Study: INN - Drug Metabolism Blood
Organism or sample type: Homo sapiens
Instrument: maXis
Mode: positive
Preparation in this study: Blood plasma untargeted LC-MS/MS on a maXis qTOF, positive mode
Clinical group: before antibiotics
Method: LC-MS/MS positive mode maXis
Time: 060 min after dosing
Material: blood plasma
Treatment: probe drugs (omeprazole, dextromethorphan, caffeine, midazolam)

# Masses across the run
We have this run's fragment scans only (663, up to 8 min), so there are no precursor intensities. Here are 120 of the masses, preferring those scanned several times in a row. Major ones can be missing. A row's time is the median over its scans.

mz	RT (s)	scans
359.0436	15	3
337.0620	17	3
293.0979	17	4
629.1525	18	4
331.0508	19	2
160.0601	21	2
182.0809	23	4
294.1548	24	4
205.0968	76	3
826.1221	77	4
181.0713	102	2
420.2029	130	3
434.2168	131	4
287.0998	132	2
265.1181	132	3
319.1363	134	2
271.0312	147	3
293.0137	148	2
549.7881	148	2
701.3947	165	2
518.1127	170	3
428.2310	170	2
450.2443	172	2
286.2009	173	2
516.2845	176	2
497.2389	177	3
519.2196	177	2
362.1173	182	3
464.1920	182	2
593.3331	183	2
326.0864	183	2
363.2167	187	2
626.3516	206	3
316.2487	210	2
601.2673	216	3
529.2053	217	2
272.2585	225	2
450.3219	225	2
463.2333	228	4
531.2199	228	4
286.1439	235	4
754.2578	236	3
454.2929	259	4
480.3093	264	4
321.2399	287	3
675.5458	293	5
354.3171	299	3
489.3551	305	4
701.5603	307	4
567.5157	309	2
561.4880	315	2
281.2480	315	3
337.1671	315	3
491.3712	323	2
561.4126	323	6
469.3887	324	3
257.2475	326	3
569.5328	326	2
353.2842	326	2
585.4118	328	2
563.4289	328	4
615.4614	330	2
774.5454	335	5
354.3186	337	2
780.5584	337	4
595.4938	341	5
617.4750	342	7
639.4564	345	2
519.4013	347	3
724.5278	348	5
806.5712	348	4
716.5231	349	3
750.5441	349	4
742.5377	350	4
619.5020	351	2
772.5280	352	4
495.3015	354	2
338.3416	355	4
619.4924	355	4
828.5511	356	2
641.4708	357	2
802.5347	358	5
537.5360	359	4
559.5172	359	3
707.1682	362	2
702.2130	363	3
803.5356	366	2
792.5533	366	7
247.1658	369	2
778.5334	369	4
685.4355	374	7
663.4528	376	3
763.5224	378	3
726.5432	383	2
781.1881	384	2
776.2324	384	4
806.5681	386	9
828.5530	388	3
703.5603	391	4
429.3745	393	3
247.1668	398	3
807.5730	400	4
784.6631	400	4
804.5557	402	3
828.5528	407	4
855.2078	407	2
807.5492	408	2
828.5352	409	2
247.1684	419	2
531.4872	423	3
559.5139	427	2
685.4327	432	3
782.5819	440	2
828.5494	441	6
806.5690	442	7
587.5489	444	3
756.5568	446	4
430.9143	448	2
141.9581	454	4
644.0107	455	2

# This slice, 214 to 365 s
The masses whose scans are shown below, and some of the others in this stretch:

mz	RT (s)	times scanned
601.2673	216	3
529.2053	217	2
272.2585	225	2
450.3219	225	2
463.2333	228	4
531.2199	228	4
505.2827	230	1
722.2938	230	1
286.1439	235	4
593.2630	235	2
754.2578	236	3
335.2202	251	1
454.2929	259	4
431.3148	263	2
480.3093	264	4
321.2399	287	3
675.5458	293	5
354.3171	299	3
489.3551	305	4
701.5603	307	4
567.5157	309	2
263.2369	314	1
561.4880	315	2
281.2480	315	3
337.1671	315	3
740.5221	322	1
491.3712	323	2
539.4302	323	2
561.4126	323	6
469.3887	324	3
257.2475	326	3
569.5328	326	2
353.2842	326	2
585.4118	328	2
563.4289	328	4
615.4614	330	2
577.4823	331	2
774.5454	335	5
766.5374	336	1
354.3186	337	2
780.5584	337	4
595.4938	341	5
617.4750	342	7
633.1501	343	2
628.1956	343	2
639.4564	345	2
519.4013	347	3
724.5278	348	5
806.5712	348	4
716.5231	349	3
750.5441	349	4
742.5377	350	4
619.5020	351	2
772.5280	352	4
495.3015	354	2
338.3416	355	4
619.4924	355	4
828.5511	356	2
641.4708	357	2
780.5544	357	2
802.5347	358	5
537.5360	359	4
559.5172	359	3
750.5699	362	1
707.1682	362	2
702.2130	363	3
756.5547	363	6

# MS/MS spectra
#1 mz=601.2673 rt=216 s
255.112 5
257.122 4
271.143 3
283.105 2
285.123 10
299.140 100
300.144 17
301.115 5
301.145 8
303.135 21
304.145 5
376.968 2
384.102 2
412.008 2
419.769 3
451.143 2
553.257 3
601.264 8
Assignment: Ion C33H37N4O7+, likely [M+H]+ of C33H36N4O7; structure open. Likely class: Tetrapyrroles and derivatives.

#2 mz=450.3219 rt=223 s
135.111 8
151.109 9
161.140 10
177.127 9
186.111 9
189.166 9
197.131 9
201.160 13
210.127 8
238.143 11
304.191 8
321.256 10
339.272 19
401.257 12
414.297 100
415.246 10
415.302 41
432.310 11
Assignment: Ion C26H44NO5+, likely [M+H]+ of C26H43NO5; structure open. Likely class: Steroids and steroid derivatives.
Possible structures for C26H43NO5 [M+H]+ (probability):
glycodeoxycholic acid, CC(CCC(=O)NCC(=O)O)C1CCC2C3CCC4CC(O)CCC4(C)C3CC(O)C12C: 27%
Glycoursodeoxycholic acid, CC(CCC(=O)NCC(=O)O)C1CCC2C3C(O)CC4CC(O)CCC4(C)C3CCC12C: 13%
Glycohyodeoxycholic acid, CC(CCC(=O)NCC(=O)O)C1CCC2C3CC(O)C4CC(O)CCC4(C)C3CCC12C: 7%
none of these: 53%

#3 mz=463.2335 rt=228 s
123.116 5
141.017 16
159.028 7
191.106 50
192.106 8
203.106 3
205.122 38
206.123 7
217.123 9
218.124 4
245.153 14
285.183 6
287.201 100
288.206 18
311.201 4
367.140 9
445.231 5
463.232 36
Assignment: The ion is C25H35O8+.

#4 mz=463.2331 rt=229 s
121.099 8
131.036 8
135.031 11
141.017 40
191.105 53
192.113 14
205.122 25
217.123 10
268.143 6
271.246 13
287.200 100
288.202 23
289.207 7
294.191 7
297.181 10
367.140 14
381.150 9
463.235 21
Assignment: The ion is C25H35O8+.

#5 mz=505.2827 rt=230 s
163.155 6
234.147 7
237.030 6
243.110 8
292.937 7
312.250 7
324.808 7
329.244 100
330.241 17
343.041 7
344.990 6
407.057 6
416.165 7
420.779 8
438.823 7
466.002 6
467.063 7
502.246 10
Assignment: Ion C26H42NaO8+, likely [M+Na]+ of C26H42O8; structure open. This scan alone may not settle the call.

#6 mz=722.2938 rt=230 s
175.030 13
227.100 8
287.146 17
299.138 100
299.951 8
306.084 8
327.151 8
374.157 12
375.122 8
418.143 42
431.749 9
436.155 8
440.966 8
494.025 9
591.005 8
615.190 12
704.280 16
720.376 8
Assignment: Tentative formulas, best first: C35H49NO13P+, score 0.20. Precursor loses H2O to 704.280.

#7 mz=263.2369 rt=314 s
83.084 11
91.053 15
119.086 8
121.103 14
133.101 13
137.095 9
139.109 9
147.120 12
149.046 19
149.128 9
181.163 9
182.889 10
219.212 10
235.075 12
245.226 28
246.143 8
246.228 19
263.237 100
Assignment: Ion formula probably C18H31O+.

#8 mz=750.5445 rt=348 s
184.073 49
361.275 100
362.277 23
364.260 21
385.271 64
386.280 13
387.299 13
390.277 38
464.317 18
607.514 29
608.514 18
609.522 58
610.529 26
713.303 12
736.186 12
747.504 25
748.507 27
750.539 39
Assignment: Ion formula probably C43H77NO7P+. Likely class: Glycerophospholipids.

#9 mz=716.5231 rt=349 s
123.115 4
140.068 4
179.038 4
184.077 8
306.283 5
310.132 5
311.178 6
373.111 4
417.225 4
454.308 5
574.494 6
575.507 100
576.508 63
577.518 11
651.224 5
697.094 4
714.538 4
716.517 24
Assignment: The ion is C39H75NO8P+.

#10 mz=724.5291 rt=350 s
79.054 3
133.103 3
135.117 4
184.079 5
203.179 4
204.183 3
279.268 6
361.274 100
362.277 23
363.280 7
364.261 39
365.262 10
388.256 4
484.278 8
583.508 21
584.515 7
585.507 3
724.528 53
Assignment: A weak lead: PE O-36:5, C41H74NO7P, [M+H]+.

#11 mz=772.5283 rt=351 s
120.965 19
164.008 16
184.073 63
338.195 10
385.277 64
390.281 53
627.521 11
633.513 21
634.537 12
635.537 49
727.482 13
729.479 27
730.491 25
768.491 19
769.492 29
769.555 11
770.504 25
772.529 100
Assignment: The ion is C43H76NNaO7P+. Another ion of the same compound would help confirm this.

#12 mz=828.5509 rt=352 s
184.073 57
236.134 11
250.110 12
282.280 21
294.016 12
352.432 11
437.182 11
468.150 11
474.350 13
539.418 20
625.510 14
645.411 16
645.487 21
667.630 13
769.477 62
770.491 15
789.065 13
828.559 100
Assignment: Precursor loses C3H9N to 769.477.

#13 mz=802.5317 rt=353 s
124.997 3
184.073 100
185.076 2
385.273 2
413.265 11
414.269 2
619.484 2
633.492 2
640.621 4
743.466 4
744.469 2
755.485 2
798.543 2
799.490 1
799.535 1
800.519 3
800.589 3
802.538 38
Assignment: Ion formula probably C44H78NNaO8P+. This scan alone may not settle the call.

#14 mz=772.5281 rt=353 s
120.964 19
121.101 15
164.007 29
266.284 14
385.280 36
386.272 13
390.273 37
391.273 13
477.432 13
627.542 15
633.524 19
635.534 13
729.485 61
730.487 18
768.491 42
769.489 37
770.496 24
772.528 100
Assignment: Likely the lipid PE O-38:6 (C43H76NO7P, [M+Na]+). Another ion of the same compound would help confirm this.

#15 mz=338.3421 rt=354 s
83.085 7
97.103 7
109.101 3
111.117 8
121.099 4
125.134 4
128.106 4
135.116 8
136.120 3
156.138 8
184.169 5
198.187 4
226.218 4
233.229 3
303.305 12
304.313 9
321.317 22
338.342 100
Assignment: A weak lead: FA 22:1 amide, C22H43NO, [M+H]+.

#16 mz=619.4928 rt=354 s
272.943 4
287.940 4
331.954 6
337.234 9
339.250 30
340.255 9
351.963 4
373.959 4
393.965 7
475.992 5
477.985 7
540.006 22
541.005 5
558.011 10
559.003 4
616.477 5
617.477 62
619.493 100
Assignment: Ion formula probably C36H68NaO6+. Another ion of the same compound would help confirm this.

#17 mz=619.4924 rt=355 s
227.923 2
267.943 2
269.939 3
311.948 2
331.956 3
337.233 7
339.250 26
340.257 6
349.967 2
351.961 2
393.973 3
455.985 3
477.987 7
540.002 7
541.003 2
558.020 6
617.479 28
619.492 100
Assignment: Ion formula probably C36H68NaO6+. Another ion of the same compound would help confirm this.

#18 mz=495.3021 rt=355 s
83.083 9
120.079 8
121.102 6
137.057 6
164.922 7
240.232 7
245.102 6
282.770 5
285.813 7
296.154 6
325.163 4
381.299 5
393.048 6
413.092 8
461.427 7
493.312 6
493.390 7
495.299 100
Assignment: The ion is C29H45NaO3P+. Another ion of the same compound would help confirm this.

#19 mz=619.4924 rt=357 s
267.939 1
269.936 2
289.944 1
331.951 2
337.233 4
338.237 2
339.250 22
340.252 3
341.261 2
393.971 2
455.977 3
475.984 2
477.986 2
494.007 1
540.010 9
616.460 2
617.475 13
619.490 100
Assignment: Ion formula probably C36H68NaO6+. Another ion of the same compound would help confirm this.

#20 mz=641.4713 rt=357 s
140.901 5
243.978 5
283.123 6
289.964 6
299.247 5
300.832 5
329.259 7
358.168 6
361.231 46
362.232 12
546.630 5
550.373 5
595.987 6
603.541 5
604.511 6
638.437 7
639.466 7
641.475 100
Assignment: Ion formula probably C40H65O6+. This scan alone may not settle the call.

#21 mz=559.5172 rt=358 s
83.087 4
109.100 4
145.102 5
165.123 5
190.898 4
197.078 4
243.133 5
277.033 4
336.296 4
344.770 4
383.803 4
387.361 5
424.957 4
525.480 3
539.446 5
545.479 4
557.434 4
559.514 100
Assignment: Ion formula probably C34H68N2NaO2+. Another ion of the same compound would help confirm this.

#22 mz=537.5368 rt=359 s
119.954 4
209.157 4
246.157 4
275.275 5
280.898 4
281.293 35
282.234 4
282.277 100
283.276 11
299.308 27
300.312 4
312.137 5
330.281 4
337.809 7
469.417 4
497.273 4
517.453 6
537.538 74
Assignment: Tentatively N-[2-(hexadecanoylamino)ethyl]hexadecanamide, CCCCCCCCCCCCCCCC(=O)NCCNC(=O)CCCCCCCCCCCCCCC or a related isomer (C34H68N2O2, [M+H]+). Likely class: Fatty Acyls. This scan alone may not settle the call.

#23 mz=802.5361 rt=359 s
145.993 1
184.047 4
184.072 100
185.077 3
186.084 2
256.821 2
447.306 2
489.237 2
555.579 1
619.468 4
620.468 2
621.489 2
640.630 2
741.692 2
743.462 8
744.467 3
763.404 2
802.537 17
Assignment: The ion is C44H78NNaO8P+. Likely class: Glycerophospholipids. This scan alone may not settle the call.

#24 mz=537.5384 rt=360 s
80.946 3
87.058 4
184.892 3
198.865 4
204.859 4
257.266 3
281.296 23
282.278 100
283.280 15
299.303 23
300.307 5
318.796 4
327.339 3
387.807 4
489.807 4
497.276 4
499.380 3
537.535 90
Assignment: Tentatively N-[2-(hexadecanoylamino)ethyl]hexadecanamide, CCCCCCCCCCCCCCCC(=O)NCCNC(=O)CCCCCCCCCCCCCCC or a related isomer (C34H68N2O2, [M+H]+). Likely class: Fatty Acyls. This scan alone may not settle the call.

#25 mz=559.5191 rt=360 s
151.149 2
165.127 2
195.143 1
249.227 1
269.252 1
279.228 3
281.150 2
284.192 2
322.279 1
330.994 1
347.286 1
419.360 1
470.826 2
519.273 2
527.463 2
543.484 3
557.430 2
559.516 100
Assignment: Appears at about the same time as scan 22, and together they fit one molecule, C34H68N2O2, as [M+H]+ there and [M+Na]+ here. The ion is then C34H68N2NaO2+.

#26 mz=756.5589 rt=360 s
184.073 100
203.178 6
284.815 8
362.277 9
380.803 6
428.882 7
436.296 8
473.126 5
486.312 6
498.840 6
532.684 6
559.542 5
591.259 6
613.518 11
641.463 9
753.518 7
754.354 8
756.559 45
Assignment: A weak lead: PC 34:3, C42H78NO8P, [M+H]+.

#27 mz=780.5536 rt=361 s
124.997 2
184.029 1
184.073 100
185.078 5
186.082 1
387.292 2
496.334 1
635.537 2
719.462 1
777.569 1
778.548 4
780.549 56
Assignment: PC 36:5, C44H78NO8P, [M+H]+; phosphatidylcholine by its class-specific fragments.

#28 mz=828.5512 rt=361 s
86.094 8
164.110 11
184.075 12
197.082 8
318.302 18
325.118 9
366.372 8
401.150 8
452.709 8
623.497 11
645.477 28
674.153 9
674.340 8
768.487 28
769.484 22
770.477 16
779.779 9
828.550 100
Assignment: A weak lead: PC 38:6, C46H80NO8P, [M+Na]+.

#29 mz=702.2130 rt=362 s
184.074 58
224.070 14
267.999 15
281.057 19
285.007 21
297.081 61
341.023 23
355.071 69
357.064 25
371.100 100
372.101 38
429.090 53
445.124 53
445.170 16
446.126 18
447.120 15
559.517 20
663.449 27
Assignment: Reads as siloxane background ion. This scan alone may not settle the call.

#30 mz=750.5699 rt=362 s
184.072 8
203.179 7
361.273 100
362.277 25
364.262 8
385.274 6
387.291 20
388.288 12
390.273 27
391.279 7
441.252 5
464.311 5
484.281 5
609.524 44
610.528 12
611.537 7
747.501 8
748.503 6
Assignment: Ion formula probably C40H81NO9P+.

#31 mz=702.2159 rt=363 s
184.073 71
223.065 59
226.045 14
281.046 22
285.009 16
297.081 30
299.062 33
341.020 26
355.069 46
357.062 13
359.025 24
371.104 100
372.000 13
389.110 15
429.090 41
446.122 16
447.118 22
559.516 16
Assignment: Reads as siloxane background ion. This scan alone may not settle the call.

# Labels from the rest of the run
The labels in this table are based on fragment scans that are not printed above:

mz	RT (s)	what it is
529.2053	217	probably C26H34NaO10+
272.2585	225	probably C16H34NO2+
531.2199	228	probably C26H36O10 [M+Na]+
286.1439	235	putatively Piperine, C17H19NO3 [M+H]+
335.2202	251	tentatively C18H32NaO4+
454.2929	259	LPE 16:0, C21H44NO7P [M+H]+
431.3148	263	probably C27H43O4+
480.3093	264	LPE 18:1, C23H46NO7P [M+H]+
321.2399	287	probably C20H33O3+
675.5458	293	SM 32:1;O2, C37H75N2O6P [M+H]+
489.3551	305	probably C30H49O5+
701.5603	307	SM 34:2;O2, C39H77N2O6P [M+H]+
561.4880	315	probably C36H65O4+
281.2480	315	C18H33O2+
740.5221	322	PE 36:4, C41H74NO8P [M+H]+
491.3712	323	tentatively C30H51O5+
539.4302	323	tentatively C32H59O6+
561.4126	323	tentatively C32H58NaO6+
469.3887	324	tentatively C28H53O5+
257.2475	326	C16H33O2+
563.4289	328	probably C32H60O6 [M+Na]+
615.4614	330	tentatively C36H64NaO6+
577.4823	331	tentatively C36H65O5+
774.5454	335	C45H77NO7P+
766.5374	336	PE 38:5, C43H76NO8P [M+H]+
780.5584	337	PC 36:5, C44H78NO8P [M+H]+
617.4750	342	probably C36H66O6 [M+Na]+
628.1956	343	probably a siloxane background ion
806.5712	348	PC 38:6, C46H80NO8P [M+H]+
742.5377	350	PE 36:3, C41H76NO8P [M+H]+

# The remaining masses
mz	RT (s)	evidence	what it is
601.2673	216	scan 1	probably C33H36N4O7 [M+H]+
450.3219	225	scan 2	probably C26H43NO5 [M+H]+
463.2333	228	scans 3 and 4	C25H35O8+
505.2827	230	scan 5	probably C26H42O8 [M+Na]+
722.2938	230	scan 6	unknown
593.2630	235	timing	probably [2M+Na]+ of the molecule that gives 286.1439 (putatively Piperine)
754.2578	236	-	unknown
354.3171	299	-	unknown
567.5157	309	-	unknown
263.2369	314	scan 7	tentatively C18H31O+
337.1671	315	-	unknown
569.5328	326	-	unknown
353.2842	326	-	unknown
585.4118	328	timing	probably [M+2Na-H]+ of the molecule that gives 563.4289 (C32H60O6)
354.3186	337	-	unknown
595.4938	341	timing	probably [M+H]+ of the molecule that gives 617.4750 (C36H66O6)
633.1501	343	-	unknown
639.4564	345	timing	probably [M+2Na-H]+ of the molecule that gives 617.4750 (C36H66O6)
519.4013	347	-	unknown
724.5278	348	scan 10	tentatively PE O-36:5, C41H74NO7P [M+H]+
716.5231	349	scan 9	probably C39H75NO8P+
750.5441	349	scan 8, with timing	probably [M+H]+ of the molecule that gives 772.5280 (likely PE O-38:6)
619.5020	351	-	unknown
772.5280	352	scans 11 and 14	likely PE O-38:6, C43H76NO7P [M+Na]+
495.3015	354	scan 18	probably C29H45NaO3P+
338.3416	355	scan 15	tentatively FA 22:1 amide, C22H43NO [M+H]+, usually a lab contaminant
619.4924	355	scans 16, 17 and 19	tentatively C36H68NaO6+
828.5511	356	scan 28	tentatively PC 38:6, C46H80NO8P [M+Na]+
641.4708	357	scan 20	tentatively C40H65O6+
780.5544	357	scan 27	PC 36:5, C44H78NO8P [M+H]+
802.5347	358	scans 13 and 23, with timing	probably [M+Na]+ of the molecule that gives 780.5544 (PC 36:5)
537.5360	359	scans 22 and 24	tentatively N-[2-(hexadecanoylamino)ethyl]hexadecanamide or an isomer, C34H68N2O2 [M+H]+, usually a lab contaminant
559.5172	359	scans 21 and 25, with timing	probably [M+Na]+ of the molecule that gives 537.5360 (tentatively N-[2-(hexadecanoylamino)ethyl]hexadecanamide or an isomer), usually a lab contaminant
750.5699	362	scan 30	tentatively C40H81NO9P+
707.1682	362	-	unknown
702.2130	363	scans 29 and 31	probably a siloxane background ion
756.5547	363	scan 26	tentatively PC 34:3, C42H78NO8P [M+H]+

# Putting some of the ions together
- At 235 s, 2 masses probably come from one molecule, putatively Piperine (C17H19NO3): 286.1439 [M+H]+ and 593.2630 [2M+Na]+.
- At 328 s, 2 masses probably come from one molecule, C32H60O6: 563.4289 [M+Na]+ and 585.4118 [M+2Na-H]+.
- At 342 s, 3 masses probably come from one molecule, C36H66O6: 617.4750 [M+Na]+, 595.4938 [M+H]+ and 639.4564 [M+2Na-H]+.
- At 352 s, 2 masses probably come from one molecule, likely PE O-38:6 (C43H76NO7P): 772.5280 [M+Na]+ and 750.5441 [M+H]+.
- At 357 s, 2 masses probably come from one molecule, PC 36:5 (C44H78NO8P): 780.5544 [M+H]+ and 802.5347 [M+Na]+.
- At 359 s, 2 masses probably come from one molecule, tentatively N-[2-(hexadecanoylamino)ethyl]hexadecanamide or an isomer (C34H68N2O2), usually a lab contaminant: 537.5360 [M+H]+ and 559.5172 [M+Na]+.